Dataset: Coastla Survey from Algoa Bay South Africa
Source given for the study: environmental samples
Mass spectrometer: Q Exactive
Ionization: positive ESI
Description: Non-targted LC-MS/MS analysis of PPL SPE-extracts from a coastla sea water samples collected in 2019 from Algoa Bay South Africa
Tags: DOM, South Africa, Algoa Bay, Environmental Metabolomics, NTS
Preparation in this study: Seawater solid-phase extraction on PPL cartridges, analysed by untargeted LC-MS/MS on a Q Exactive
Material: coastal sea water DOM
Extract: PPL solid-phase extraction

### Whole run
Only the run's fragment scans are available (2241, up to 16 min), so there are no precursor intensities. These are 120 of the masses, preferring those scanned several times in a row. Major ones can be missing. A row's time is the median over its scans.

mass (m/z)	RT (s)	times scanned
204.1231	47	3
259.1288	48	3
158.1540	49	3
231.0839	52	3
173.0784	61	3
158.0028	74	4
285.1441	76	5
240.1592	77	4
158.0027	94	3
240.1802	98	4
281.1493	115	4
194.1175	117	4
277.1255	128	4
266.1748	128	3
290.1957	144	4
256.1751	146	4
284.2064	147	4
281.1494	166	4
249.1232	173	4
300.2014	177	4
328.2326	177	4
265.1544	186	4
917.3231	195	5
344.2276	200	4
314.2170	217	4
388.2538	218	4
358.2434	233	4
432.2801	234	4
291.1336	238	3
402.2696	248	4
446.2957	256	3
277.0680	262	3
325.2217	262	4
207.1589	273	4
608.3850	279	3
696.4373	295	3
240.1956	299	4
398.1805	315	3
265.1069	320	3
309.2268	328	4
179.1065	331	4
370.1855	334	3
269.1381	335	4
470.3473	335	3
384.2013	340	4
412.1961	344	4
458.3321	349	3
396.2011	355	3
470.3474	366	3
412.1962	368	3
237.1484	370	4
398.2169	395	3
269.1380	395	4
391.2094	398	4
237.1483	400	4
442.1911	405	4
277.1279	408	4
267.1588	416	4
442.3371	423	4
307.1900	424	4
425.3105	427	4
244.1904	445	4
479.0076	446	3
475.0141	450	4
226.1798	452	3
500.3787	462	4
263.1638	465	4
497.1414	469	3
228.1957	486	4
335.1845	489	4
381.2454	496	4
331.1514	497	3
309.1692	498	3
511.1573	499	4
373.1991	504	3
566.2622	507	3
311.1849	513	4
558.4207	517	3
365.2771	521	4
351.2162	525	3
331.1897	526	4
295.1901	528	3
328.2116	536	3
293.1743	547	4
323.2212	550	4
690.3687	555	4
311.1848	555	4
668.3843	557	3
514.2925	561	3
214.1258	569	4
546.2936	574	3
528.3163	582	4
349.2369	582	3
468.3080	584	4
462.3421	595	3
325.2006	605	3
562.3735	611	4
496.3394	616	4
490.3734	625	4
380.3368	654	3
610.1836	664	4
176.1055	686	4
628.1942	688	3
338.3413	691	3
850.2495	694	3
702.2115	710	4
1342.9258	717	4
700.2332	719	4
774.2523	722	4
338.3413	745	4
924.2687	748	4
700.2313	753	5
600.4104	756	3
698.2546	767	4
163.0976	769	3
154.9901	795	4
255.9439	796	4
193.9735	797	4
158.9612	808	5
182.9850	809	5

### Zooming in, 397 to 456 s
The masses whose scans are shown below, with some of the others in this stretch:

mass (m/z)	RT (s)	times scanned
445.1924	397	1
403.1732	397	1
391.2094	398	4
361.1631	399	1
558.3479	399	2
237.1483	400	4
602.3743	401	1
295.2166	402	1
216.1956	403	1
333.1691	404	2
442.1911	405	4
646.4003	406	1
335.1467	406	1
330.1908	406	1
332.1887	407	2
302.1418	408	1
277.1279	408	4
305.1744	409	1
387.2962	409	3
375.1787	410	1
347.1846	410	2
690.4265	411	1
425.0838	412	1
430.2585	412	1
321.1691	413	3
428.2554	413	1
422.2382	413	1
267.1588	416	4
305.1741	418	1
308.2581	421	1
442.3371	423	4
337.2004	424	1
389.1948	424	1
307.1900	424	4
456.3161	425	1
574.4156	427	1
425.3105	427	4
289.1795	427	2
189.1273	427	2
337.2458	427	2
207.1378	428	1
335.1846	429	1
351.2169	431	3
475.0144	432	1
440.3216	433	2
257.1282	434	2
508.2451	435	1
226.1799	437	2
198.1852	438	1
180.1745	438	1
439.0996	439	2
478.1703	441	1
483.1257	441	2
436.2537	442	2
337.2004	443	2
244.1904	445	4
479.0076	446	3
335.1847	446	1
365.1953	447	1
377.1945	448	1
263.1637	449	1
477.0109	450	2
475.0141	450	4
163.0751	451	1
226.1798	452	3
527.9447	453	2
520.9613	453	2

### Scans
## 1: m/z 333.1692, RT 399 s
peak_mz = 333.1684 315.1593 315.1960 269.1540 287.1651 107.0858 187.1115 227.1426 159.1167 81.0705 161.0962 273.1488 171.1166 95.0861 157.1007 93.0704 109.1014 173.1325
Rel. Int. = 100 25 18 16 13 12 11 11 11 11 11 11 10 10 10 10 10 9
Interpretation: Composition C19H25O5+; not identified further. Estimated probability 1.00.
Peak formulas, by exact mass: 81.0705 C6H9+; 93.0704 C7H9+; 95.0861 C7H11+; 107.0858 C8H11+; 109.1014 C8H13+; 157.1007 C12H13+; 159.1167 C12H15+; 161.0962 C11H13O+; 171.1166 C13H15+; 173.1325 C13H17+; 187.1115 C13H15O+; 227.1426 C16H19O+; 269.1540 C18H21O2+ (CH2O2 + H2O lost); 273.1488 C17H21O3+ (C2H4O2 lost); 287.1651 C18H23O3+ (CH2O2 lost); 315.1593 C19H23O4+ (H2O lost); 333.1684 C19H25O5+ (precursor)

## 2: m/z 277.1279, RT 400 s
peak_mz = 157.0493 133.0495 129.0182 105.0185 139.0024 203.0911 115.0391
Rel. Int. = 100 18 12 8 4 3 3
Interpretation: C12H20O7, seen as [M+H]+. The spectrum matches Triethyl citrate, CCOC(=O)CC(O)(CC(=O)OCC)C(=O)OCC (MSI level 2). (Organic acids and derivatives / Carboxylic acids and derivatives).
Peak formulas, by exact mass: 105.0185 C3H5O4+; 115.0391 C5H7O3+; 129.0182 C5H5O4+; 133.0495 C5H9O4+; 157.0493 C7H9O4+; 203.0911 C9H15O5+ (C3H6O2 lost)

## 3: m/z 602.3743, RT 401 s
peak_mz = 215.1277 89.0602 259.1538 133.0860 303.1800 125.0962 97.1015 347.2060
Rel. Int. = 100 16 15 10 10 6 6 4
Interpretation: C27H56NO13+; most likely C27H52O13 as [M+NH4]+. No structure assigned. Estimated probability 0.98.
Ranked candidates for C27H52O13 [M+NH4]+: O=C(O)CCCCCCCC(=O)OCCOCCOCCOCCOCCOCCOCCOCCOCCO (in silico): 0.15; O=C(CCCCCCCC(=O)OCCOCCOCCOCCOCCO)OCCOCCOCCOCCO (in silico): 0.07; none of these: 0.78
Peak formulas, by exact mass: 89.0602 C4H9O2+; 97.1015 C7H13+; 125.0962 C8H13O+; 133.0860 C6H13O3+; 215.1277 C11H19O4+; 259.1538 C13H23O5+; 303.1800 C15H27O6+

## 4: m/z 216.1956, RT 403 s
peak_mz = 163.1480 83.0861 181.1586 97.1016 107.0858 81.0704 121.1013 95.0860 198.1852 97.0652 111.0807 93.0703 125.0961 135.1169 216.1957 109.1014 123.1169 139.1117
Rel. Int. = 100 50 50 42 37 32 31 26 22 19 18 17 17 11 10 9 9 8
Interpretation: Composition C12H26NO2+; not identified further. Estimated probability 1.00.
Peak formulas, by exact mass: 81.0704 C6H9+; 83.0861 C6H11+; 93.0703 C7H9+; 95.0860 C7H11+; 97.0652 C6H9O+; 97.1016 C7H13+; 107.0858 C8H11+; 109.1014 C8H13+; 111.0807 C7H11O+; 121.1013 C9H13+; 123.1169 C9H15+; 135.1169 C10H15+; 139.1117 C9H15O+; 163.1480 C12H19+ (2 H2O + NH3 lost); 181.1586 C12H21O+ (H2O + NH3 lost); 198.1852 C12H24NO+ (H2O lost); 216.1957 C12H26NO2+ (precursor)

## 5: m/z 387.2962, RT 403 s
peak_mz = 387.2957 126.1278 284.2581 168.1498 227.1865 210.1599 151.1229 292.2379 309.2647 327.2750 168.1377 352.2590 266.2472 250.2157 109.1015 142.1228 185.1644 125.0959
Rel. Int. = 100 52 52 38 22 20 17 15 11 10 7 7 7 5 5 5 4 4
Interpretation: Level 4: C19H38N4O4 | [M+H]+.
Peak formulas, by exact mass: 109.1015 C8H13+; 125.0959 C8H13O+; 126.1278 C8H16N+; 142.1228 C8H16NO+; 151.1229 C9H15N2+; 168.1377 C10H18NO+; 168.1498 C9H18N3+; 185.1644 C10H21N2O+; 210.1599 C11H20N3O+; 227.1865 C11H23N4O+; 250.2157 C14H26N4+•; 284.2581 C17H34NO2+; 292.2379 C17H30N3O+; 309.2647 C17H33N4O+ (C2H6O3 lost); 327.2750 C17H35N4O2+ (C2H4O2 lost); 352.2590 C19H34N3O3+ (H2O + NH3 lost); 387.2957 C19H39N4O4+ (precursor)

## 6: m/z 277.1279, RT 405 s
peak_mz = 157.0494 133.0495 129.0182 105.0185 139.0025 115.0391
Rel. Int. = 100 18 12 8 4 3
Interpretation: C12H20O7, seen as [M+H]+. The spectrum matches Triethyl citrate, CCOC(=O)CC(O)(CC(=O)OCC)C(=O)OCC (MSI level 2). Class: Organic acids and derivatives / Carboxylic acids and derivatives.
Peak formulas, by exact mass: 105.0185 C3H5O4+; 115.0391 C5H7O3+; 129.0182 C5H5O4+; 133.0495 C5H9O4+; 157.0494 C7H9O4+

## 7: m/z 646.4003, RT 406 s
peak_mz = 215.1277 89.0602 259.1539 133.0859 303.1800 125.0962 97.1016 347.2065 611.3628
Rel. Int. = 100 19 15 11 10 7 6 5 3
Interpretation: C29H60NO14+; most likely C29H56O14 as [M+NH4]+. No structure assigned. Estimated probability 0.99.
Ranked candidates for C29H56O14 [M+NH4]+: O=C(O)CCCCCCCC(=O)OCCOCCOCCOCCOCCOCCOCCOCCOCCOCCO (in silico): 0.16; none of these: 0.84
Peak formulas, by exact mass: 89.0602 C4H9O2+; 97.1016 C7H13+; 125.0962 C8H13O+; 133.0859 C6H13O3+; 215.1277 C11H19O4+; 259.1539 C13H23O5+; 303.1800 C15H27O6+; 347.2065 C17H31O7+

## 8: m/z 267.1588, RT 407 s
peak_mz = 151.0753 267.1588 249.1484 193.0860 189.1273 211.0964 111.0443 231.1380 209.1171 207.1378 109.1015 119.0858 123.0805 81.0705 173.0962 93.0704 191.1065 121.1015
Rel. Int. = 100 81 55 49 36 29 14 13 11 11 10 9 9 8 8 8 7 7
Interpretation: C15H23O4+; most likely C15H22O4 as [M+H]+. No structure assigned. Estimated probability 0.79.
Peak formulas, by exact mass: 81.0705 C6H9+; 93.0704 C7H9+; 109.1015 C8H13+; 111.0443 C6H7O2+; 119.0858 C9H11+; 121.1015 C9H13+; 123.0805 C8H11O+; 151.0753 C9H11O2+; 173.0962 C12H13O+; 189.1273 C13H17O+ (C2H6O3 lost); 191.1065 C12H15O2+ (C3H8O2 lost); 193.0860 C11H13O3+ (C4H10O lost); 207.1378 C13H19O2+ (C2H4O2 lost); 209.1171 C12H17O3+ (C3H6O lost); 211.0964 C11H15O4+ (C4H8 lost); 231.1380 C15H19O2+ (2 H2O lost); 249.1484 C15H21O3+ (H2O lost); 267.1588 C15H23O4+ (precursor)

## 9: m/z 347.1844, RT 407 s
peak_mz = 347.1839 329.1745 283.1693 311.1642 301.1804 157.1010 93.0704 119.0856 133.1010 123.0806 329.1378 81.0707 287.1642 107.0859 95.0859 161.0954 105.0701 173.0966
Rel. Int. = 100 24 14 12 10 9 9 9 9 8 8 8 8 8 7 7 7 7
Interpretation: Composition C20H27O5+; not identified further. Estimated probability 0.99.
Peak formulas, by exact mass: 81.0707 C6H9+; 93.0704 C7H9+; 95.0859 C7H11+; 105.0701 C8H9+; 107.0859 C8H11+; 119.0856 C9H11+; 123.0806 C8H11O+; 133.1010 C10H13+; 157.1010 C12H13+; 161.0954 C11H13O+; 173.0966 C12H13O+; 283.1693 C19H23O2+ (CH2O2 + H2O lost); 287.1642 C18H23O3+ (C2H4O2 lost); 301.1804 C19H25O3+ (CH2O2 lost); 311.1642 C20H23O3+ (2 H2O lost); 329.1745 C20H25O4+ (H2O lost); 347.1839 C20H27O5+ (precursor)

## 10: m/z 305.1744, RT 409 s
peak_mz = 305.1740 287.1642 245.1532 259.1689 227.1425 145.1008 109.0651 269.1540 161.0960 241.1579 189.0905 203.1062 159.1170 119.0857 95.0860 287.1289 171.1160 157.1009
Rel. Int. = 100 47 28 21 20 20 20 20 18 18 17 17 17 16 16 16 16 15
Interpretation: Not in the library, but it fragments like parthenolide (C=C1C(=O)OC2C1CCC(C)=CCCC1(C)OC21) offset by +56.0262 = +C3H4O. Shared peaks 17, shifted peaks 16. Likely C18H24O4, observed as [M+H]+. The scaffold is a hypothesis.
Peak formulas, by exact mass: 95.0860 C7H11+; 109.0651 C7H9O+; 119.0857 C9H11+; 145.1008 C11H13+; 157.1009 C12H13+; 159.1170 C12H15+; 161.0960 C11H13O+; 189.0905 C12H13O2+; 203.1062 C13H15O2+; 227.1425 C16H19O+ (C2H6O3 lost); 245.1532 C16H21O2+ (C2H4O2 lost); 259.1689 C17H23O2+ (CH2O2 lost); 269.1540 C18H21O2+ (2 H2O lost); 287.1642 C18H23O3+ (H2O lost); 305.1740 C18H25O4+ (precursor)

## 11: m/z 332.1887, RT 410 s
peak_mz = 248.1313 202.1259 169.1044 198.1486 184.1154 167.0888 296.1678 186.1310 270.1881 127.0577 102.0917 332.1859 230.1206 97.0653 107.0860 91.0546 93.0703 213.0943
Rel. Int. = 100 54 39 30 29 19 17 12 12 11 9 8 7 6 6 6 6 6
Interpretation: C16H30NO4S+; most likely C16H29NO4S as [M+H]+. No structure assigned. Estimated probability 0.90.
Peak formulas, by exact mass: 91.0546 C7H7+; 93.0703 C7H9+; 97.0653 C6H9O+; 102.0917 C5H12NO+; 107.0860 C8H11+; 127.0577 C7H11S+; 167.0888 C10H15S+; 169.1044 C10H17S+; 184.1154 C10H18NS+; 186.1310 C10H20NS+; 198.1486 C11H20NO2+; 202.1259 C10H20NOS+; 213.0943 C11H17O2S+; 230.1206 C11H20NO2S+; 248.1313 C11H22NO3S+ (C5H8O lost); 270.1881 C15H28NOS+ (CH2O3 lost); 296.1678 C16H26NO2S+ (2 H2O lost); 332.1859 C16H30NO4S+ (precursor)

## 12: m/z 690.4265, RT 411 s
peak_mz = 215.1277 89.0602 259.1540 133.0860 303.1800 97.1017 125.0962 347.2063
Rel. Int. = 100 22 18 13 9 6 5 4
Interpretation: C31H64NO15+; most likely C31H60O15 as [M+NH4]+. No structure assigned. Estimated probability 0.98.
Ranked candidates for C31H60O15 [M+NH4]+: O=C(O)CCCCCCCC(=O)OCCOCCOCCOCCOCCOCCOCCOCCOCCOCCOCCO (in silico): 0.20; none of these: 0.80
Peak formulas, by exact mass: 89.0602 C4H9O2+; 97.1017 C7H13+; 125.0962 C8H13O+; 133.0860 C6H13O3+; 215.1277 C11H19O4+; 259.1540 C13H23O5+; 303.1800 C15H27O6+

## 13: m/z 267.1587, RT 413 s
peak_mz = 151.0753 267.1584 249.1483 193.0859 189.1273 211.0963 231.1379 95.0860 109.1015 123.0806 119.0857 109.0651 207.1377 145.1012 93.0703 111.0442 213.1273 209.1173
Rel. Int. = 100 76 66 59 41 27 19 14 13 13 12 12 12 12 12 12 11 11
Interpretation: C15H23O4+; most likely C15H22O4 as [M+H]+. No structure assigned. Estimated probability 0.79.
Peak formulas, by exact mass: 93.0703 C7H9+; 95.0860 C7H11+; 109.0651 C7H9O+; 109.1015 C8H13+; 111.0442 C6H7O2+; 119.0857 C9H11+; 123.0806 C8H11O+; 145.1012 C11H13+; 151.0753 C9H11O2+; 189.1273 C13H17O+ (C2H6O3 lost); 193.0859 C11H13O3+ (C4H10O lost); 207.1377 C13H19O2+ (C2H4O2 lost); 209.1173 C12H17O3+ (C3H6O lost); 211.0963 C11H15O4+ (C4H8 lost); 213.1273 C15H17O+ (3 H2O lost); 231.1379 C15H19O2+ (2 H2O lost); 249.1483 C15H21O3+ (H2O lost); 267.1584 C15H23O4+ (precursor)

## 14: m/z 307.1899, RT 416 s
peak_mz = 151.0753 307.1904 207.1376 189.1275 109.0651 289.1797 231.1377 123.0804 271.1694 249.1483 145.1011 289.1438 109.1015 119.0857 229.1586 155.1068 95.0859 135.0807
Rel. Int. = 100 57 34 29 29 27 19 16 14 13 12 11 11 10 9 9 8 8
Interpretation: Composition C18H27O4+; not identified further. Estimated probability 1.00.
Peak formulas, by exact mass: 95.0859 C7H11+; 109.0651 C7H9O+; 109.1015 C8H13+; 119.0857 C9H11+; 123.0804 C8H11O+; 135.0807 C9H11O+; 145.1011 C11H13+; 151.0753 C9H11O2+; 155.1068 C9H15O2+; 189.1275 C13H17O+; 207.1376 C13H19O2+; 229.1586 C16H21O+ (C2H6O3 lost); 231.1377 C15H19O2+ (C3H8O2 lost); 249.1483 C15H21O3+ (C3H6O lost); 271.1694 C18H23O2+ (2 H2O lost); 289.1797 C18H25O3+ (H2O lost); 307.1904 C18H27O4+ (precursor)

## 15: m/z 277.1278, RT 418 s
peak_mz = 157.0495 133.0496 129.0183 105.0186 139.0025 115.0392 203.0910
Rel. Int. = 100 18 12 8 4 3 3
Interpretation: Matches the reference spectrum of Triethyl citrate. Formula C12H20O7, ion [M+H]+, structure CCOC(=O)CC(O)(CC(=O)OCC)C(=O)OCC. Belongs to Organic acids and derivatives / Carboxylic acids and derivatives.
Peak formulas, by exact mass: 105.0186 C3H5O4+; 115.0392 C5H7O3+; 129.0183 C5H5O4+; 133.0496 C5H9O4+; 157.0495 C7H9O4+; 203.0910 C9H15O5+ (C3H6O2 lost)

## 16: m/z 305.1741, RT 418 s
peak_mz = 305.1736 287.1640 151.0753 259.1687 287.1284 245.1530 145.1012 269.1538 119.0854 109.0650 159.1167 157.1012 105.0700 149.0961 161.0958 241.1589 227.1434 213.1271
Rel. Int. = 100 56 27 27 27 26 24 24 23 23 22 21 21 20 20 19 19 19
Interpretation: Composition C18H25O4+; not identified further. Estimated probability 1.00.
Peak formulas, by exact mass: 105.0700 C8H9+; 109.0650 C7H9O+; 119.0854 C9H11+; 145.1012 C11H13+; 149.0961 C10H13O+; 151.0753 C9H11O2+; 157.1012 C12H13+; 159.1167 C12H15+; 161.0958 C11H13O+; 213.1271 C15H17O+ (C3H8O3 lost); 227.1434 C16H19O+ (C2H6O3 lost); 241.1589 C17H21O+ (CH2O2 + H2O lost); 269.1538 C18H21O2+ (2 H2O lost); 287.1640 C18H23O3+ (H2O lost); 305.1736 C18H25O4+ (precursor)

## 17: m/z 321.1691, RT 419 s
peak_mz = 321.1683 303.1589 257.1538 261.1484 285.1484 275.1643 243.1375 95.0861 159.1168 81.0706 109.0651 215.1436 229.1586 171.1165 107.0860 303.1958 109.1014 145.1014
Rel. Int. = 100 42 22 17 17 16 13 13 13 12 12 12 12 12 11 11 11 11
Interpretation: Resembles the [M+H-H2O]+ spectrum of artemisinin (CC1CCC2C(C)C(=O)OC3OC4(C)CCC1C32OO4, m/z 265.1434); the precursor differs by +C3H4O. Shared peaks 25, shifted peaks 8. That gives C18H25O5+. The formula is firmer than the structure.
Peak formulas, by exact mass: 81.0706 C6H9+; 95.0861 C7H11+; 107.0860 C8H11+; 109.0651 C7H9O+; 145.1014 C11H13+; 159.1168 C12H15+; 215.1436 C15H19O+; 229.1586 C16H21O+ (C2H4O4 lost); 243.1375 C16H19O2+ (C2H6O3 lost); 257.1538 C17H21O2+ (CH2O2 + H2O lost); 261.1484 C16H21O3+ (C2H4O2 lost); 275.1643 C17H23O3+ (CH2O2 lost); 285.1484 C18H21O3+ (2 H2O lost); 303.1589 C18H23O4+ (H2O lost); 321.1683 C18H25O5+ (precursor)

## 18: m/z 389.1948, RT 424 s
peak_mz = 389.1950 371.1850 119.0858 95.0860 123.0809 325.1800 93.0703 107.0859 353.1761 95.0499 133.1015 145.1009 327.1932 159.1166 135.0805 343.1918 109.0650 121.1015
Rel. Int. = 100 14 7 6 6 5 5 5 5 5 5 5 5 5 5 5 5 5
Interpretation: Ion formula probably C22H29O6+. Estimated probability 0.86.
Peak formulas, by exact mass: 93.0703 C7H9+; 95.0499 C6H7O+; 95.0860 C7H11+; 107.0859 C8H11+; 109.0650 C7H9O+; 119.0858 C9H11+; 121.1015 C9H13+; 123.0809 C8H11O+; 133.1015 C10H13+; 135.0805 C9H11O+; 145.1009 C11H13+; 159.1166 C12H15+; 325.1800 C21H25O3+ (CH2O2 + H2O lost); 343.1918 C21H27O4+ (CH2O2 lost); 353.1761 C22H25O4+ (2 H2O lost); 371.1850 C22H27O5+ (H2O lost); 389.1950 C22H29O6+ (precursor)

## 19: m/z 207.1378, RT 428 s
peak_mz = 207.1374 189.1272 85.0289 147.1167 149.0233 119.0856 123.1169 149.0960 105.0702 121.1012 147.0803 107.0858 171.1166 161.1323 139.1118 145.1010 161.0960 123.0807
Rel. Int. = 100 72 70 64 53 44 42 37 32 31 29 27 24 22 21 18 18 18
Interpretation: Composition C13H19O2+; not identified further. Estimated probability 1.00.
Peak formulas, by exact mass: 85.0289 C4H5O2+; 105.0702 C8H9+; 107.0858 C8H11+; 119.0856 C9H11+ (C4H8O2 lost); 121.1012 C9H13+ (C4H6O2 lost); 123.0807 C8H11O+ (C5H8O lost); 123.1169 C9H15+ (C4H4O2 lost); 139.1118 C9H15O+ (C4H4O lost); 145.1010 C11H13+ (C2H6O2 lost); 147.0803 C10H11O+ (C3H8O lost); 147.1167 C11H15+ (C2H4O2 lost); 149.0960 C10H13O+ (C3H6O lost); 161.0960 C11H13O+ (C2H6O lost); 161.1323 C12H17+ (CH2O2 lost); 171.1166 C13H15+ (2 H2O lost); 189.1272 C13H17O+ (H2O lost); 207.1374 C13H19O2+ (precursor)

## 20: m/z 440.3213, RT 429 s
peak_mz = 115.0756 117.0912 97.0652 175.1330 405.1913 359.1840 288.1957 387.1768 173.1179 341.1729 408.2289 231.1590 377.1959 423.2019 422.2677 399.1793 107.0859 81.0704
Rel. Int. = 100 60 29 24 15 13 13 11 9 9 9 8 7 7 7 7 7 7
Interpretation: C21H46NO8+; most likely C21H42O8 as [M+NH4]+. No structure assigned. Estimated probability 0.94. Class: Organooxygen compounds.
Peak formulas, by exact mass: 81.0704 C6H9+; 97.0652 C6H9O+; 107.0859 C8H11+; 115.0756 C6H11O2+; 117.0912 C6H13O2+; 173.1179 C9H17O3+; 175.1330 C9H19O3+; 231.1590 C12H23O4+

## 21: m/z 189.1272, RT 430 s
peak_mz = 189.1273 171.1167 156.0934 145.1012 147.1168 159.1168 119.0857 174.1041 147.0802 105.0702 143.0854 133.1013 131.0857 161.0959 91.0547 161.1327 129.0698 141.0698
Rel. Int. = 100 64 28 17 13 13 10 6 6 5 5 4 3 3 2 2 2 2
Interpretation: Composition C13H17O+; not identified further. Estimated probability 1.00.
Peak formulas, by exact mass: 105.0702 C8H9+ (C5H8O lost); 119.0857 C9H11+ (C4H6O lost); 131.0857 C10H11+ (C3H6O lost); 133.1013 C10H13+ (C3H4O lost); 143.0854 C11H11+ (C2H6O lost); 145.1012 C11H13+ (C2H4O lost); 147.0802 C10H11O+ (C3H6 lost); 147.1168 C11H15+ (C2H2O lost); 156.0934 C12H12+•; 159.1168 C12H15+ (CH2O lost); 161.0959 C11H13O+ (C2H4 lost); 171.1167 C13H15+ (H2O lost); 189.1273 C13H17O+ (precursor)

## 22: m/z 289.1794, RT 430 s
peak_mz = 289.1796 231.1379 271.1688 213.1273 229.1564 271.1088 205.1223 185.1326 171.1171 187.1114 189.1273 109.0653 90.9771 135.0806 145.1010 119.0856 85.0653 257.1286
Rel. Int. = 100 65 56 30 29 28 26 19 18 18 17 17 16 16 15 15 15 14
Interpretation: Composition C18H25O3+; not identified further. Estimated probability 1.00.
Peak formulas, by exact mass: 85.0653 C5H9O+; 109.0653 C7H9O+; 119.0856 C9H11+; 135.0806 C9H11O+; 145.1010 C11H13+; 171.1171 C13H15+; 185.1326 C14H17+; 187.1114 C13H15O+; 189.1273 C13H17O+; 205.1223 C13H17O2+ (C5H8O lost); 213.1273 C15H17O+ (C3H8O2 lost); 231.1379 C15H19O2+ (C3H6O lost); 271.1688 C18H23O2+ (H2O lost); 289.1796 C18H25O3+ (precursor)

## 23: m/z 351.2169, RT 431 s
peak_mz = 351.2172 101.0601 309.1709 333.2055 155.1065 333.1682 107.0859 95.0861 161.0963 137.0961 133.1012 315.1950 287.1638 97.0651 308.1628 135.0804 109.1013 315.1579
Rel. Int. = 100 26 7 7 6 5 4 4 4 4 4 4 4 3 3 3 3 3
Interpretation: Composition C20H31O5+; not identified further. Estimated probability 0.99.
Peak formulas, by exact mass: 95.0861 C7H11+; 97.0651 C6H9O+; 101.0601 C5H9O2+; 107.0859 C8H11+; 109.1013 C8H13+; 133.1012 C10H13+; 135.0804 C9H11O+; 137.0961 C9H13O+; 155.1065 C9H15O2+; 161.0963 C11H13O+; 287.1638 C18H23O3+; 308.1628 C17H24O5+•; 309.1709 C17H25O5+ (C3H6 lost); 315.1950 C20H27O3+ (2 H2O lost); 351.2172 C20H31O5+ (precursor)

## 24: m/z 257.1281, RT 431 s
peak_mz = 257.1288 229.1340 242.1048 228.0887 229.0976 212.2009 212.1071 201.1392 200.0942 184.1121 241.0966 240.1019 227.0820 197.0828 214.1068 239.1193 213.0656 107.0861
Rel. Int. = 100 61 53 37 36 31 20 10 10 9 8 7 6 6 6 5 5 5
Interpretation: Composition C15H17N2O2+; not identified further. Estimated probability 1.00.
Peak formulas, by exact mass: 107.0861 C8H11+; 184.1121 C13H14N+ (C2H3NO2 lost); 200.0942 C12H12N2O+•; 201.1392 C13H17N2+ (C2O2 lost); 212.1071 C14H14NO+ (CH3NO lost); 213.0656 C12H9N2O2+ (C3H8 lost); 227.0820 C13H11N2O2+ (C2H6 lost); 229.0976 C13H13N2O2+ (C2H4 lost); 229.1340 C14H17N2O+ (CO lost); 239.1193 C15H15N2O+ (H2O lost); 240.1019 C15H14NO2+ (NH3 lost); 242.1048 C14H14N2O2+•; 257.1288 C15H17N2O2+ (precursor)

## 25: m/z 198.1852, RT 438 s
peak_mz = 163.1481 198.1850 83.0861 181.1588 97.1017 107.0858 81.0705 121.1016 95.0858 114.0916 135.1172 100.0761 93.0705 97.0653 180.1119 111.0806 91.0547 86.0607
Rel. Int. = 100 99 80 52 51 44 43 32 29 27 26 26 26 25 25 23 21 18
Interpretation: Composition C12H24NO+; not identified further. Estimated probability 1.00.
Peak formulas, by exact mass: 81.0705 C6H9+; 83.0861 C6H11+; 86.0607 C4H8NO+; 91.0547 C7H7+; 93.0705 C7H9+; 95.0858 C7H11+; 97.0653 C6H9O+; 97.1017 C7H13+; 100.0761 C5H10NO+ (C7H14 lost); 107.0858 C8H11+; 111.0806 C7H11O+ (C5H13N lost); 114.0916 C6H12NO+ (C6H12 lost); 121.1016 C9H13+; 135.1172 C10H15+; 163.1481 C12H19+ (H2O + NH3 lost); 181.1588 C12H21O+ (NH3 lost); 198.1850 C12H24NO+ (precursor)

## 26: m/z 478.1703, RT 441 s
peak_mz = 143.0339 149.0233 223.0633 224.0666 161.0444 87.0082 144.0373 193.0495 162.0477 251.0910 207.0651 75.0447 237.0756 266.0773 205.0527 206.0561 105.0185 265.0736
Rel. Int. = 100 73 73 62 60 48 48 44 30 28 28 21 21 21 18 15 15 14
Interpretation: Composition C23H28NO10+; not identified further. Estimated probability 1.00. Class: Carboxylic acids and derivatives.
Peak formulas, by exact mass: 75.0447 C3H7O2+; 87.0082 C3H3O3+; 105.0185 C3H5O4+; 143.0339 C6H7O4+; 149.0233 C8H5O3+; 161.0444 C6H9O5+; 193.0495 C10H9O4+; 207.0651 C11H11O4+; 223.0633 C14H9NO2+•; 237.0756 C12H13O5+; 251.0910 C13H15O5+; 265.0736 C16H11NO3+•

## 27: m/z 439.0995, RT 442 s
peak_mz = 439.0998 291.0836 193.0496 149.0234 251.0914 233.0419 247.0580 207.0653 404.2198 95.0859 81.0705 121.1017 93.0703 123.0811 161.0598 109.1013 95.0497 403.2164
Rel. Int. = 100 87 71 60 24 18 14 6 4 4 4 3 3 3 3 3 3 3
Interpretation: C21H20NaO9+; most likely C21H20O9 as [M+Na]+. No structure assigned. Estimated probability 0.98.
Peak formulas, by exact mass: 81.0705 C6H9+; 95.0859 C7H11+; 149.0234 C8H5O3+; 193.0496 C10H9O4+; 207.0653 C11H11O4+; 233.0419 C10H10NaO5+; 247.0580 C11H12NaO5+; 251.0914 C13H15O5+; 291.0836 C13H16NaO6+; 439.0998 C21H20NaO9+ (precursor)

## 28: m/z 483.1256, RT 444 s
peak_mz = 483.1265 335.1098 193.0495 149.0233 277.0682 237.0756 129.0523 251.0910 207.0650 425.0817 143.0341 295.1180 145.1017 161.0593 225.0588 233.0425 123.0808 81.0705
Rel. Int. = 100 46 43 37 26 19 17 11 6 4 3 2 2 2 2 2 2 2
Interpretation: C23H24NaO10+; most likely C23H24O10 as [M+Na]+. No structure assigned. Estimated probability 0.99. Class: Carboxylic acids and derivatives.
Peak formulas, by exact mass: 129.0523 C4H10NaO3+; 143.0341 C6H7O4+; 145.1017 C11H13+; 149.0233 C8H5O3+; 193.0495 C10H9O4+; 207.0650 C11H11O4+; 237.0756 C12H13O5+; 251.0910 C13H15O5+; 277.0682 C12H14NaO6+; 295.1180 C15H19O6+; 335.1098 C15H20NaO7+; 483.1265 C23H24NaO10+ (precursor)

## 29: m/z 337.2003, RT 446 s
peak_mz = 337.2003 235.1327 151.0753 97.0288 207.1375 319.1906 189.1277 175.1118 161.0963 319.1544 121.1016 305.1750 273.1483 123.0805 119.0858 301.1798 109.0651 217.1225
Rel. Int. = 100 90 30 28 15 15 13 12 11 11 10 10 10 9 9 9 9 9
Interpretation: Composition C19H29O5+; not identified further. Estimated probability 1.00.
Peak formulas, by exact mass: 97.0288 C5H5O2+; 109.0651 C7H9O+; 119.0858 C9H11+; 121.1016 C9H13+; 123.0805 C8H11O+; 151.0753 C9H11O2+; 161.0963 C11H13O+; 175.1118 C12H15O+; 189.1277 C13H17O+; 207.1375 C13H19O2+; 217.1225 C14H17O2+; 235.1327 C14H19O3+; 273.1483 C17H21O3+; 301.1798 C19H25O3+ (2 H2O lost); 305.1750 C18H25O4+ (CH4O lost); 319.1906 C19H27O4+ (H2O lost); 337.2003 C19H29O5+ (precursor)

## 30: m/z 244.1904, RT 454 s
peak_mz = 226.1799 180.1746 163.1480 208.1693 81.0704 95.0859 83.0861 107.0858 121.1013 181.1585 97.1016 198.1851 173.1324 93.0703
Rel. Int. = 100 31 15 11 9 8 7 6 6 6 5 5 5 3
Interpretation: C13H26NO3+; most likely C13H25NO3 as [M+H]+. No structure assigned. Estimated probability 0.99. Class: Fatty Acyls.
Ranked candidates for C13H25NO3 [M+H]+: 13-amino-13-oxotridecanoic acid, NC(=O)CCCCCCCCCCCC(=O)O (in silico): 0.21; none of these: 0.79
Peak formulas, by exact mass: 81.0704 C6H9+; 83.0861 C6H11+; 95.0859 C7H11+; 97.1016 C7H13+; 107.0858 C8H11+; 121.1013 C9H13+; 163.1480 C12H19+; 173.1324 C13H17+; 180.1746 C12H22N+ (CH2O2 + H2O lost); 181.1585 C12H21O+ (CH5NO2 lost); 198.1851 C12H24NO+ (CH2O2 lost); 208.1693 C13H22NO+ (2 H2O lost); 226.1799 C13H24NO2+ (H2O lost)

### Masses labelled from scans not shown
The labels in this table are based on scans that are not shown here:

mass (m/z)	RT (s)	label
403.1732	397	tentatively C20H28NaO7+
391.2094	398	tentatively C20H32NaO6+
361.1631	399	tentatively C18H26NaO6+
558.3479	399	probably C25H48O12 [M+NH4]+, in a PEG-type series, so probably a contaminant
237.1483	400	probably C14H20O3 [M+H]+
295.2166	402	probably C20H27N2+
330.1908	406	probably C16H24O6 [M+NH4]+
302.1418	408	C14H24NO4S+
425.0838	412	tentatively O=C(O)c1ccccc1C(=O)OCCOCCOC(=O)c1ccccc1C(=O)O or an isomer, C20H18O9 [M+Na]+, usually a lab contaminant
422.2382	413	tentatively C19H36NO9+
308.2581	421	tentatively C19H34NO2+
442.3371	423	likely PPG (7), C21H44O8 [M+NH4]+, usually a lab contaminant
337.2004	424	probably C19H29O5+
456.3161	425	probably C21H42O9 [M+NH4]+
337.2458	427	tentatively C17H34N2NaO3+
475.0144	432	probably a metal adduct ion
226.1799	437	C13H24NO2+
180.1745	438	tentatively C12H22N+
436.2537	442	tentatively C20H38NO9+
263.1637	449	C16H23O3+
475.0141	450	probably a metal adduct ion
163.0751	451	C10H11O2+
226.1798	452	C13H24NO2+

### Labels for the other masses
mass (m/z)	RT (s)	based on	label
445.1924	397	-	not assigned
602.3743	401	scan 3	probably C27H52O13 [M+NH4]+, in a PEG-type series, so probably a contaminant
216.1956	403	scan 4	C12H26NO2+
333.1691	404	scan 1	C19H25O5+
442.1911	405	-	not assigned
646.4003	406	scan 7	probably C29H56O14 [M+NH4]+, in a PEG-type series, so probably a contaminant
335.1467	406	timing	probably [M+Na]+ of the molecule that gives 330.1908 (C16H24O6)
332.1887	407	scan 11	probably C16H29NO4S [M+H]+
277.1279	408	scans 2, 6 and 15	putatively Triethyl citrate, C12H20O7 [M+H]+, usually a lab contaminant
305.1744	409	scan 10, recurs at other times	probably C18H24O4 [M+H]+ (perhaps background, or a peak's tail)
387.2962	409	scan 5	probably C19H38N4O4 [M+H]+
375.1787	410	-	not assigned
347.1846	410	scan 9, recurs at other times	C20H27O5+ (perhaps background, or a peak's tail)
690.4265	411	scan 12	probably C31H60O15 [M+NH4]+, in a PEG-type series, so probably a contaminant
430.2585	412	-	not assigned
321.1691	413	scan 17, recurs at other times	C18H25O5+ (perhaps background, or a peak's tail)
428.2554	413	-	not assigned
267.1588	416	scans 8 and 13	probably C15H22O4 [M+H]+
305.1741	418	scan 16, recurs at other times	C18H25O4+ (perhaps background, or a peak's tail)
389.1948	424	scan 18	tentatively C22H29O6+
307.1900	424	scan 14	C18H27O4+
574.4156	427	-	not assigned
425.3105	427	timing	probably [M+H]+ of the molecule that gives 442.3371 (likely PPG (7)), usually a lab contaminant
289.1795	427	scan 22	C18H25O3+
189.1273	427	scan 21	C13H17O+
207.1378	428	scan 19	C13H19O2+
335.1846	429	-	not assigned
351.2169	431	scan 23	C20H31O5+
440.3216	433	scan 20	probably C21H42O8 [M+NH4]+
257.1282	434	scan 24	C15H17N2O2+
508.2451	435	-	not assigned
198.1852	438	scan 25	C12H24NO+
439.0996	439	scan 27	probably C21H20O9 [M+Na]+
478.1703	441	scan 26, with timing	probably [M+NH4]+ of the molecule that gives 483.1257 (C23H24O10)
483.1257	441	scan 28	probably C23H24O10 [M+Na]+
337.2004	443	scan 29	C19H29O5+
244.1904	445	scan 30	probably C13H25NO3 [M+H]+
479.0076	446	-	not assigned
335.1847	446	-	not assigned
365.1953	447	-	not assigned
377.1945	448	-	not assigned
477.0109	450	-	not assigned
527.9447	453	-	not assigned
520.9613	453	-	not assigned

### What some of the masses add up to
- At 406 s, 2 masses probably come from one molecule, C16H24O6: 330.1908 [M+NH4]+ and 335.1467 [M+Na]+.
- At 423 s, 2 masses probably come from one molecule, likely PPG (7) (C21H44O8), usually a lab contaminant: 442.3371 [M+NH4]+ and 425.3105 [M+H]+.
- At 441 s, 2 masses probably come from one molecule, C23H24O10: 483.1257 [M+Na]+ and 478.1703 [M+NH4]+.